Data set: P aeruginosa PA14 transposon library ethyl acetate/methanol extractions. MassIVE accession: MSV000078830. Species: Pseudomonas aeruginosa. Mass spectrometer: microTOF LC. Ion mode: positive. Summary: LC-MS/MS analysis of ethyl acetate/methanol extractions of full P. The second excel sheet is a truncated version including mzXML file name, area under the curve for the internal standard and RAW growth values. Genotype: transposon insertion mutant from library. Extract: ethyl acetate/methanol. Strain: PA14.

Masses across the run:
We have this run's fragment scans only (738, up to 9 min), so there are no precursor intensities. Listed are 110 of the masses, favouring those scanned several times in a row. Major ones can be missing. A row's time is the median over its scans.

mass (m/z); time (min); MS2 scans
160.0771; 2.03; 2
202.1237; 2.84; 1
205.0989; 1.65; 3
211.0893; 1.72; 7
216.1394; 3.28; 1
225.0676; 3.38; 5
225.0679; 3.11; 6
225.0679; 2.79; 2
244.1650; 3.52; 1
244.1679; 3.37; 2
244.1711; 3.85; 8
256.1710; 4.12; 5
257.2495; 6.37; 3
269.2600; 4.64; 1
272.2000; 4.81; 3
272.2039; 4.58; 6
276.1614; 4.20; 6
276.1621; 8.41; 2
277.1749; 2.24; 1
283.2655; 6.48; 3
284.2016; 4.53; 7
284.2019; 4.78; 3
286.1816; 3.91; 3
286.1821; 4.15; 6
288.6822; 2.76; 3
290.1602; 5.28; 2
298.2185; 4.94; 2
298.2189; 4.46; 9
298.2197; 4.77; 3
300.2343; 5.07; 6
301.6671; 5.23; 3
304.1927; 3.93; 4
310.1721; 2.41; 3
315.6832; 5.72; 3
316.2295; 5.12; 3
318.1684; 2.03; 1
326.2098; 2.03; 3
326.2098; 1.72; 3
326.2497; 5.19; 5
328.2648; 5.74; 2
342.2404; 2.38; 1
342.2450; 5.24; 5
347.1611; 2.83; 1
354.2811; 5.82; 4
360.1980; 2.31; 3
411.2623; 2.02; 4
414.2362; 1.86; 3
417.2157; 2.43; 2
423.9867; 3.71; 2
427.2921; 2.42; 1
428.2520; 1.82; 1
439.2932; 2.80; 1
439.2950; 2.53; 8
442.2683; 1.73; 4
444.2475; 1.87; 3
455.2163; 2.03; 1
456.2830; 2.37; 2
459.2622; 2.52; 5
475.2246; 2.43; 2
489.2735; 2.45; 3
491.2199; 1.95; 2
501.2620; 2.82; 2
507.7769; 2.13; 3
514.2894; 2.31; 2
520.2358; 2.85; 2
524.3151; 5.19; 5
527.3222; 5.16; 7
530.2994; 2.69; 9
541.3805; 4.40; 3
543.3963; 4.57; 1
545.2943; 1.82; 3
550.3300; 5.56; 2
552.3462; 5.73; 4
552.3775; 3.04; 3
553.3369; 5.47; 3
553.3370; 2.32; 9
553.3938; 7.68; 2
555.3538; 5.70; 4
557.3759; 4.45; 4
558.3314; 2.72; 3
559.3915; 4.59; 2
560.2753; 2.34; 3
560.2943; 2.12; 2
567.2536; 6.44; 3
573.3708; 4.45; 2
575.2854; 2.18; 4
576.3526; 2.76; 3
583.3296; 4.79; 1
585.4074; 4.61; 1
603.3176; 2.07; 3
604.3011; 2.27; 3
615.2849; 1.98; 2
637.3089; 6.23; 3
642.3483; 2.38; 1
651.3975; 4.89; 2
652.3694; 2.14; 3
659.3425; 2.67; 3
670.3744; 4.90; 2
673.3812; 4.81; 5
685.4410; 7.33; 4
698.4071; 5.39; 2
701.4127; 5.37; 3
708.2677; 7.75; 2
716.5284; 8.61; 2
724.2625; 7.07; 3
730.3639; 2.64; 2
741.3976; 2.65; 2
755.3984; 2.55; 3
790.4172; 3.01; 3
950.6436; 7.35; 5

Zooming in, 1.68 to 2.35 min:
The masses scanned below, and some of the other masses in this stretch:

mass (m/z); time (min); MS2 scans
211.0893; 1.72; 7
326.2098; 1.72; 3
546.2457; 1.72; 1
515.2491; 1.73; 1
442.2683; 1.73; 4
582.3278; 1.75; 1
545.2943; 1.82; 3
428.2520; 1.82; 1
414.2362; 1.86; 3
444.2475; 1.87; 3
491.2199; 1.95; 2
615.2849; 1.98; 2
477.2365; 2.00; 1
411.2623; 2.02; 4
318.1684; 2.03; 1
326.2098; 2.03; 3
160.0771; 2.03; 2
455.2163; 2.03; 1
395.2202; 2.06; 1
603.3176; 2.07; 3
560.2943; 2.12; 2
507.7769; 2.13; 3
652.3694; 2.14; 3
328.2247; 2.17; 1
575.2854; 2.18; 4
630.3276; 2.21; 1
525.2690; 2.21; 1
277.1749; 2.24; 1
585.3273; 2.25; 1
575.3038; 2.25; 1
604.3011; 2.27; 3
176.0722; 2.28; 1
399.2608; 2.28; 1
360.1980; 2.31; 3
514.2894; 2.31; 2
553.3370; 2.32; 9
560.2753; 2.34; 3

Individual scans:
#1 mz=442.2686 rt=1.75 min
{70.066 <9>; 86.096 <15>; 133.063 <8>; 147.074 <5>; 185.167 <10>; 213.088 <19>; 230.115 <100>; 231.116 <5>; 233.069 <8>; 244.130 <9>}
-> C20H36N5O6+; most likely C20H35N5O6 as [M+H]+. No structure assigned.
Candidates for C20H35N5O6 [M+H]+, with the chance of each: CCC(C)C(N)C(=O)NC(C(=O)N1CCCC1C(=O)NC(CC(N)=O)C(=O)O)C(C)C (in silico): 0.06 | CC(C)CC(N)C(=O)NC(C(=O)N1CCCC1C(=O)NC(CC(N)=O)C(=O)O)C(C)C (in silico): 0.04 | other: 0.90
Peak assignments: 244.130 C10H18N3O4+ (loss of C10H18N2O2) | 230.115 C9H16N3O4+ | 213.088 C9H13N2O4+ | 185.167 C10H21N2O+ | 86.096 C5H12N+ | 70.066 C4H8N+

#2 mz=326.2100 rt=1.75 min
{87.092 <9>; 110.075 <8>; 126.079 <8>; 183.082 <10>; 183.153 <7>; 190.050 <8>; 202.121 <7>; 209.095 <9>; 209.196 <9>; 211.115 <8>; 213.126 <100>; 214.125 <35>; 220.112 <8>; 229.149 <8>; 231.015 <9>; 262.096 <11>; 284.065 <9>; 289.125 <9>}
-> C16H28N3O4+; most likely C16H27N3O4 as [M+H]+. No structure assigned. This scan alone may not settle the call.
Candidates for C16H27N3O4 [M+H]+, with the chance of each: Ile-Pro-Pro, CCC(C)C(N)C(=O)N1CCCC1C(=O)N1CCCC1C(=O)O: 0.30 | Leu-Pro-Pro, CC(C)CC(N)C(=O)N1CCCC1C(=O)N1CCCC1C(=O)O: 0.29 | other: 0.41
Peak assignments: 213.126 C15H17O+ | 202.121 C13H16NO+ | 183.082 C13H11O+ | 87.092 C4H11N2+

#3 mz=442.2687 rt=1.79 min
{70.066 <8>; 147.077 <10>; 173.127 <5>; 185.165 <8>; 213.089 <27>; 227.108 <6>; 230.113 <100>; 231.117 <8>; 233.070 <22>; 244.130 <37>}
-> C20H36N5O6+; most likely C20H35N5O6 as [M+H]+. No structure assigned.
Candidates for C20H35N5O6 [M+H]+, with the chance of each: CCC(C)C(N)C(=O)NC(C(=O)N1CCCC1C(=O)NC(CC(N)=O)C(=O)O)C(C)C (in silico): 0.06 | CC(C)CC(N)C(=O)NC(C(=O)N1CCCC1C(=O)NC(CC(N)=O)C(=O)O)C(C)C (in silico): 0.04 | other: 0.90
Peak assignments: 244.130 C10H18N3O4+ (loss of C10H18N2O2) | 233.070 C15H9N2O+ | 230.113 C9H16N3O4+ | 227.108 C15H15O2+ | 185.165 C10H21N2O+ | 147.077 C5H11N2O3+ | 70.066 C4H8N+

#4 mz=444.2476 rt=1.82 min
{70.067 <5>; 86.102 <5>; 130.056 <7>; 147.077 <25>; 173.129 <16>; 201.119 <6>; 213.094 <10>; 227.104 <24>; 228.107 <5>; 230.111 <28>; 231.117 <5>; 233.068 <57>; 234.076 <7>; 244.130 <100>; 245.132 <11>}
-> Tentative composition C19H34N5O7+. This scan alone may not settle the call.
Peak assignments: 244.130 C10H18N3O4+ | 227.104 C10H15N2O4+ | 173.129 C8H17N2O2+ | 147.077 C5H11N2O3+ | 70.067 C4H8N+

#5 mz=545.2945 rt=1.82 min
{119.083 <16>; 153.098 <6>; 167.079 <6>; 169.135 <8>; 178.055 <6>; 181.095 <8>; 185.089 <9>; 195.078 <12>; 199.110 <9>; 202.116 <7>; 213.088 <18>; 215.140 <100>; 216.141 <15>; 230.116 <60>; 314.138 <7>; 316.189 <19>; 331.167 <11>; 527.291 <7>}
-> C23H41N6O9+; most likely C23H40N6O9 as [M+H]+. No structure assigned. Likely class: Carboxylic acids and derivatives. This scan alone may not settle the call.
Candidates for C23H40N6O9 [M+H]+, with the chance of each: CC(C)C(NC(=O)C1CCCN1C(=O)C(NC(=O)C(CCC(N)=O)NC(=O)C(N)C(C)O)C(C)O)C(=O)O (in silico): 0.19 | other: 0.81
Peak assignments: 314.138 C13H20N3O6+ | 215.140 C10H19N2O3+ | 199.110 C14H15O+ | 195.078 C9H11N2O3+ | 169.135 C9H17N2O+ | 119.083 C4H11N2O2+

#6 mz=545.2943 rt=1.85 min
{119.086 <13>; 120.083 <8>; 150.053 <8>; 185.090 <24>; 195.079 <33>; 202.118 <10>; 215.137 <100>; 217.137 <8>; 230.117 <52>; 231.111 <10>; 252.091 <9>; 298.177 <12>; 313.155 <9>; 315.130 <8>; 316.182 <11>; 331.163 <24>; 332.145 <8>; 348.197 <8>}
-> C23H41N6O9+; most likely C23H40N6O9 as [M+H]+. No structure assigned. Likely class: Carboxylic acids and derivatives. This scan alone may not settle the call.
Candidates for C23H40N6O9 [M+H]+, with the chance of each: CC(C)C(NC(=O)C1CCCN1C(=O)C(NC(=O)C(CCC(N)=O)NC(=O)C(N)C(C)O)C(C)O)C(=O)O (in silico): 0.15 | other: 0.85
Peak assignments: 331.163 C13H23N4O6+ | 316.182 C9H26N5O7+ | 315.130 C12H19N4O6+ | 230.117 C14H16NO2+ | 202.118 C8H16N3O3+ | 195.079 C14H11O+ | 119.086 C9H11+

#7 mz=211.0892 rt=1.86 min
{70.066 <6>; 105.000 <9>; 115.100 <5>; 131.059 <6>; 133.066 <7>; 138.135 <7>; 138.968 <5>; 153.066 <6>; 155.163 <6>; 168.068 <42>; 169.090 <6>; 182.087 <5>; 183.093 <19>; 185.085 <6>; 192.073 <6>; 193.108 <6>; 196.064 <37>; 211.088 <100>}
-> [M+H]+ of C13H10N2O, probably Pyocyanin, C[n+]1c2ccccc2nc2c([O-])cccc21. Likely class: Diazanaphthalenes. This scan alone may not settle the call.
Candidates for C13H10N2O [M+H]+, with the chance of each: Pyocyanin, C[n+]1c2ccccc2nc2c([O-])cccc21: 0.80 | other: 0.20
Peak assignments: 211.088 precursor | 183.093 C12H11N2+ (loss of CO) | 133.066 C9H9O+ (loss of C4H2N2) | 131.059 C8H7N2+ (loss of C5H4O)

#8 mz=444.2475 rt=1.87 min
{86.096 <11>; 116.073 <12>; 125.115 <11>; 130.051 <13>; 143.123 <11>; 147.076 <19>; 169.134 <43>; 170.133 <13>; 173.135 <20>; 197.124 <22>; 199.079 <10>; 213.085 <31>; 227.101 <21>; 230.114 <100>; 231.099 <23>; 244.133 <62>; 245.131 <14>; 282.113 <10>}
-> C19H34N5O7+; most likely C19H33N5O7 as [M+H]+. No structure assigned. This scan alone may not settle the call.
Candidates for C19H33N5O7 [M+H]+, with the chance of each: CC(C)C(NC(=O)C(N)C(C)O)C(=O)N1CCCC1C(=O)NC(CCC(N)=O)C(=O)O (in silico): 0.06 | CCC(C)C(NC(=O)C(N)CO)C(=O)N1CCCC1C(=O)NC(CCC(N)=O)C(=O)O (in silico): 0.04 | other: 0.90
Peak assignments: 282.113 C17H16NO3+ | 244.133 C15H18NO2+ | 230.114 C9H16N3O4+ | 197.124 C5H17N4O4+ | 169.134 C9H17N2O+ | 147.076 C5H11N2O3+ | 130.051 C5H8NO3+ | 86.096 C5H12N+

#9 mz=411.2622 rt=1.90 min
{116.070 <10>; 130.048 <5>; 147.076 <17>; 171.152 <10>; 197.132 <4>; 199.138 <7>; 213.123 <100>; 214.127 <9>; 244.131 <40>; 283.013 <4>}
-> Tentatively CC(C)C(N)C(=O)NC(C(=O)N1CCCC1C(=O)N1CCCC1C(=O)O)C(C)C or a related isomer (C20H34N4O5, [M+H]+). Likely class: Polypeptides.
Peak assignments: 244.131 C10H18N3O4+ (loss of C10H17NO) | 213.123 C10H17N2O3+ (loss of C10H18N2O2) | 197.132 C15H17+ | 147.076 C5H11N2O3+ | 116.070 C5H10NO2+

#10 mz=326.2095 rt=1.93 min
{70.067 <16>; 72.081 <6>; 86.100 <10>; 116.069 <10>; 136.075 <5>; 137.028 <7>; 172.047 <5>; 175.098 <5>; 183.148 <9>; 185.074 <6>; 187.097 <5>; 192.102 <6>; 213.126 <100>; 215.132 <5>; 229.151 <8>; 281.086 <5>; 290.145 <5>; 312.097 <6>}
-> Tentative composition C16H28N3O4+.
Candidates for C16H27N3O4 [M+H]+, with the chance of each: Ile-Pro-Pro, CCC(C)C(N)C(=O)N1CCCC1C(=O)N1CCCC1C(=O)O: 0.34 | Leu-Pro-Pro, CC(C)CC(N)C(=O)N1CCCC1C(=O)N1CCCC1C(=O)O: 0.19 | other: 0.47
Peak assignments: 192.102 C11H14NO2+ (loss of C5H14N2O2) | 187.097 C9H15O4+ (loss of C7H13N3) | 183.148 C10H19N2O+ (loss of C6H9NO3) | 175.098 C8H15O4+ (loss of C8H13N3) | 136.075 C8H10NO+ (loss of C8H18N2O3) | 116.069 C5H10NO2+ | 72.081 C4H10N+

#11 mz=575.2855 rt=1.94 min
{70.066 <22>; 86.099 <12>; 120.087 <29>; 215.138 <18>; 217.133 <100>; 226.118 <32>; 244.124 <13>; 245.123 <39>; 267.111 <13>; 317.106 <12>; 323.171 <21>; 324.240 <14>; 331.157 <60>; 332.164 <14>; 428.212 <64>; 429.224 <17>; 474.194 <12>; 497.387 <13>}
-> Tentatively NC(=O)CCC(NC(=O)C1CCCN1C(=O)C1CCCN1C(=O)C(N)Cc1ccccc1)C(=O)NC(CO)C(=O)O or a related isomer (C27H38N6O8, [M+H]+). Likely class: Polypeptides. This scan alone may not settle the call.
Peak assignments: 474.194 C22H28N5O7+ (loss of C5H11NO) | 429.224 C21H29N6O4+ (loss of C6H10O4) | 317.106 C11H17N4O7+ | 244.124 C5H18N5O6+ | 226.118 C10H16N3O3+ | 217.133 C13H17N2O+ | 215.138 C10H19N2O3+ | 70.066 C4H8N+

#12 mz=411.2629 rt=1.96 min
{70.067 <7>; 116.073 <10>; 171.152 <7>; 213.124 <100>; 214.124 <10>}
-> Likely CC(C)C(N)C(=O)NC(C(=O)N1CCCC1C(=O)N1CCCC1C(=O)O)C(C)C or a close isomer (C20H34N4O5, [M+H]+). Likely class: Polypeptides.
Peak assignments: 214.124 C14H16NO+ | 213.124 C10H17N2O3+ (loss of C10H18N2O2)

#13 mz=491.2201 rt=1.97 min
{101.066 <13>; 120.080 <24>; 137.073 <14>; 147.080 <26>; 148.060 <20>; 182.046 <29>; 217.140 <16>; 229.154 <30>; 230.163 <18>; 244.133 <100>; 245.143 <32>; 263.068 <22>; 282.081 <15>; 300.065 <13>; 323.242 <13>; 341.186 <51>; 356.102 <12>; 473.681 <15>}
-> C20H35N4O8S+; most likely C20H34N4O8S as [M+H]+. No structure assigned. Likely class: Polypeptides. This scan alone may not settle the call.
Peak assignments: 300.065 C11H14N3O5S+ (loss of C9H21NO3) | 282.081 C13H16NO4S+ | 244.133 C15H18NO2+ | 230.163 C14H20N3+ | 229.154 C11H21N2O3+ | 182.046 C8H8NO4+ | 148.060 C5H10NO4+ | 147.080 C10H11O+ | 137.073 C4H13N2OS+ | 120.080 C8H10N+

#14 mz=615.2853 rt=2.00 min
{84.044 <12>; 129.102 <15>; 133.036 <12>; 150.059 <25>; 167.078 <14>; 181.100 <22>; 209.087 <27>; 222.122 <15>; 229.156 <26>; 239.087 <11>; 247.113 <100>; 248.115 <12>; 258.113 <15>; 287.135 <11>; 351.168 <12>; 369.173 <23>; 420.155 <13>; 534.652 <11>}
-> C26H43N6O9S+; most likely C26H42N6O9S as [M+H]+. No structure assigned. Likely class: Polypeptides. This scan alone may not settle the call.
Candidates for C26H42N6O9S [M+H]+, with the chance of each: CSCCC(NC(=O)C1CCCN1C(=O)C(CCC(=O)O)NC(=O)C(CCCCN)NC(=O)C1CCC(=O)N1)C(=O)O (in silico): 0.19 | other: 0.81
Peak assignments: 229.156 C11H21N2O3+ | 150.059 C5H12NO2S+ | 129.102 C6H13N2O+ | 84.044 C4H6NO+

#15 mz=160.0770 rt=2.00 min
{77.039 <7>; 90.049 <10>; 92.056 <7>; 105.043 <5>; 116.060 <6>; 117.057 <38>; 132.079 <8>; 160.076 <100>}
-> C10H10NO+; most likely C10H9NO as [M+H]+. No structure assigned.
Candidates for C10H9NO [M+H]+, with the chance of each: 5-methylindole-3-carboxaldehyde, Cc1ccc2[nH]cc(C=O)c2c1: 0.20 | 1-methyl-2-quinolinone, Cn1c(=O)ccc2ccccc21: 0.09 | 3-methyl-3H-indole-5-carbaldehyde, CC1C=Nc2ccc(C=O)cc21: 0.07 | other: 0.64
Peak assignments: 160.076 precursor | 77.039 C6H5+ (loss of C4H5NO)

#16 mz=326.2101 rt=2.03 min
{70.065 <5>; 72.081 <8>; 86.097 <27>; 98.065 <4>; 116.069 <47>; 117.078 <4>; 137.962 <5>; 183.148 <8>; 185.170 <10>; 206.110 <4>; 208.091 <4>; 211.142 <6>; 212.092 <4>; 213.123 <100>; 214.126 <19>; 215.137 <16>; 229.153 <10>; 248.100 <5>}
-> Tentatively Ile-Pro-Pro, CCC(C)C(N)C(=O)N1CCCC1C(=O)N1CCCC1C(=O)O or a related isomer (C16H27N3O4, [M+H]+). Likely class: Polypeptides.
Candidates for C16H27N3O4 [M+H]+, with the chance of each: Ile-Pro-Pro, CCC(C)C(N)C(=O)N1CCCC1C(=O)N1CCCC1C(=O)O: 0.32 | Leu-Pro-Pro, CC(C)CC(N)C(=O)N1CCCC1C(=O)N1CCCC1C(=O)O: 0.26 | other: 0.42
Peak assignments: 229.153 C11H21N2O3+ (loss of C5H7NO) | 215.137 C10H19N2O3+ (loss of C6H9NO) | 213.123 C10H17N2O3+ (loss of C6H11NO) | 212.092 C10H14NO4+ (loss of C6H14N2) | 211.142 C11H19N2O2+ (loss of C5H9NO2) | 183.148 C10H19N2O+ (loss of C6H9NO3) | 116.069 C5H10NO2+ | 86.097 C5H12N+ | 72.081 C4H10N+ | 70.065 C4H8N+

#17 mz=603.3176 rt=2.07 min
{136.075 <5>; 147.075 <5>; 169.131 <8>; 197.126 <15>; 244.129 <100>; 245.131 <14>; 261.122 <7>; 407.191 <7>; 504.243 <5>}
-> Likely CC(C)C(N)C(=O)N1CCCC1C(=O)NC(Cc1ccc(O)cc1)C(=O)N1CCCC1C(=O)NC(CCC(N)=O)C(=O)O or a close isomer (C29H42N6O8, [M+H]+). Likely class: Polypeptides.
Peak assignments: 504.243 C24H34N5O7+ (loss of C5H9NO) | 244.129 C10H18N3O4+ | 136.075 C8H10NO+

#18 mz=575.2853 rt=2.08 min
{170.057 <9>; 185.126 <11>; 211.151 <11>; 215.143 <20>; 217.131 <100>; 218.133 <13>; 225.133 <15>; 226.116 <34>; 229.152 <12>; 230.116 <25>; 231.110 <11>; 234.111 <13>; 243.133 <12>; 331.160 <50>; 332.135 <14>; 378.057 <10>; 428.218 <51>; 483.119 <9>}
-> Likely NC(=O)CCC(NC(=O)C1CCCN1C(=O)C1CCCN1C(=O)C(N)Cc1ccccc1)C(=O)NC(CO)C(=O)O or a close isomer (C27H38N6O8, [M+H]+). Likely class: Polypeptides. This scan alone may not settle the call.
Peak assignments: 230.116 C14H16NO2+ | 229.152 C11H21N2O3+ | 217.131 C8H17N4O3+ | 215.143 C15H19O+

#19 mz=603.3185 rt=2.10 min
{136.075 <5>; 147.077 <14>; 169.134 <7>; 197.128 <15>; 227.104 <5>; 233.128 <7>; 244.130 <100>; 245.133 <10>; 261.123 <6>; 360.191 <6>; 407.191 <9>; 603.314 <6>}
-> Likely CC(C)C(N)C(=O)N1CCCC1C(=O)NC(Cc1ccc(O)cc1)C(=O)N1CCCC1C(=O)NC(CCC(N)=O)C(=O)O or a close isomer (C29H42N6O8, [M+H]+). Likely class: Polypeptides.
Peak assignments: 603.314 precursor | 261.123 C14H17N2O3+ | 233.128 C13H17N2O2+ | 197.128 C10H17N2O2+ | 169.134 C9H17N2O+ | 147.077 C5H11N2O3+ | 136.075 C8H10NO+

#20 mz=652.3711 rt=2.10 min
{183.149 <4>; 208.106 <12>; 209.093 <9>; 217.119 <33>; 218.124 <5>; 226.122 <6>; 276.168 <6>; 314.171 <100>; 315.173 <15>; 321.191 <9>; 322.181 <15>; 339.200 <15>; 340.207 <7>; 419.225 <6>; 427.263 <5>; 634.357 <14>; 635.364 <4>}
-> C30H50N7O9+; most likely C30H49N7O9 as [M+H]+. No structure assigned. Likely class: Polypeptides.
Candidates for C30H49N7O9 [M+H]+, with the chance of each: CC(C)CC(NC(=O)C1CCCN1C(=O)C(N)CCC(N)=O)C(=O)N1CCCC1C(=O)N1CCCC1C(=O)NC(C(=O)O)C(C)O (in silico): 0.13 | other: 0.87
Peak assignments: 634.357 C30H48N7O8+ (loss of H2O) | 226.122 C15H16NO+ | 209.093 C10H13N2O3+ | 183.149 C10H19N2O+

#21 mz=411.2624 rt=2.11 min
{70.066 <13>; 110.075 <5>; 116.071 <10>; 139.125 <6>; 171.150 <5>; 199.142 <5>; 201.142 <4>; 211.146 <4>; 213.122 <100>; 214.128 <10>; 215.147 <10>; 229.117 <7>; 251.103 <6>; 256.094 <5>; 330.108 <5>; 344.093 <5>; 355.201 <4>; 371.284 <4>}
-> Tentatively CC(C)C(N)C(=O)NC(C(=O)N1CCCC1C(=O)N1CCCC1C(=O)O)C(C)C or a related isomer (C20H34N4O5, [M+H]+).
Peak assignments: 355.201 C16H27N4O5+ (loss of C4H8) | 256.094 C10H14N3O5+ (loss of C10H21N) | 251.103 C12H15N2O4+ (loss of C8H20N2O) | 229.117 C10H17N2O4+ (loss of C10H18N2O) | 213.122 C10H17N2O3+ (loss of C10H18N2O2) | 199.142 C10H19N2O2+ | 171.150 C9H19N2O+ | 116.071 C5H10NO2+ | 70.066 C4H8N+

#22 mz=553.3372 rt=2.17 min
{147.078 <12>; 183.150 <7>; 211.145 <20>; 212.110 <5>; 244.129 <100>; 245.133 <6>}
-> Tentatively CC(C)CC(N)C(=O)N1CCCC1C(=O)NC(C(=O)N1CCCC1C(=O)NC(CCC(N)=O)C(=O)O)C(C)C or a related isomer (C26H44N6O7, [M+H]+).
Peak assignments: 244.129 C10H18N3O4+ | 211.145 C11H19N2O2+ | 183.150 C10H19N2O+ | 147.078 C5H11N2O3+

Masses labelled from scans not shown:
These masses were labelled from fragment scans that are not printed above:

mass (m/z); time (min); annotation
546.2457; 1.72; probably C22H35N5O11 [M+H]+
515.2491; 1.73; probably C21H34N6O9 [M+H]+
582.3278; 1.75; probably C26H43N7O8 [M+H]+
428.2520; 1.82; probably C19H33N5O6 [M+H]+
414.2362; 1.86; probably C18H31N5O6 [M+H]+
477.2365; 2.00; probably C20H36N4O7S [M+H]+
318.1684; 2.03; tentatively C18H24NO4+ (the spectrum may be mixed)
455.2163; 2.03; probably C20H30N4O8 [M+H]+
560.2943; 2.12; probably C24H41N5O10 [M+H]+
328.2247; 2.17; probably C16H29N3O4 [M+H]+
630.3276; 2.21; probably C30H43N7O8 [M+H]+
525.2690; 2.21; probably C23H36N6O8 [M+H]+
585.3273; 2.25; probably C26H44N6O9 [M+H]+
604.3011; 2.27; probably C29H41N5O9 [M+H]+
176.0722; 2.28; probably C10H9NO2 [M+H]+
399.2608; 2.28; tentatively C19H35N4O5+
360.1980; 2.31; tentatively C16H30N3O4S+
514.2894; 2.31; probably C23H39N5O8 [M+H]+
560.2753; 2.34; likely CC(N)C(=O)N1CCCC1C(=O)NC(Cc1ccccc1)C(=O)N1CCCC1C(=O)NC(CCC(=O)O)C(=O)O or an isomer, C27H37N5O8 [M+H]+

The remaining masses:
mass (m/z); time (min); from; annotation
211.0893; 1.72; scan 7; likely Pyocyanin, C13H10N2O [M+H]+
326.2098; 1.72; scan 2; probably C16H27N3O4 [M+H]+
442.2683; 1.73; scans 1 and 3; probably C20H35N5O6 [M+H]+
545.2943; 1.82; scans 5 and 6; probably C23H40N6O9 [M+H]+
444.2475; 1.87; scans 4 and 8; probably C19H33N5O7 [M+H]+
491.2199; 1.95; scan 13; probably C20H34N4O8S [M+H]+
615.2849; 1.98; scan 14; probably C26H42N6O9S [M+H]+
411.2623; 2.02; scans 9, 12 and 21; likely CC(C)C(N)C(=O)NC(C(=O)N1CCCC1C(=O)N1CCCC1C(=O)O)C(C)C or an isomer, C20H34N4O5 [M+H]+
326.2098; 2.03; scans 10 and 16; tentatively Ile-Pro-Pro or an isomer, C16H27N3O4 [M+H]+
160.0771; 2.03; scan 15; probably C10H9NO [M+H]+
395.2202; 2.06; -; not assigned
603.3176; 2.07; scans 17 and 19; likely CC(C)C(N)C(=O)N1CCCC1C(=O)NC(Cc1ccc(O)cc1)C(=O)N1CCCC1C(=O)NC(CCC(N)=O)C(=O)O or an isomer, C29H42N6O8 [M+H]+
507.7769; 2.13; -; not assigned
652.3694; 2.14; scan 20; probably C30H49N7O9 [M+H]+
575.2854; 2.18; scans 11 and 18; likely NC(=O)CCC(NC(=O)C1CCCN1C(=O)C1CCCN1C(=O)C(N)Cc1ccccc1)C(=O)NC(CO)C(=O)O or an isomer, C27H38N6O8 [M+H]+
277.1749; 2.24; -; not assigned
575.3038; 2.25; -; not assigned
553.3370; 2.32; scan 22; tentatively CC(C)CC(N)C(=O)N1CCCC1C(=O)NC(C(=O)N1CCCC1C(=O)NC(CCC(N)=O)C(=O)O)C(C)C or an isomer, C26H44N6O7 [M+H]+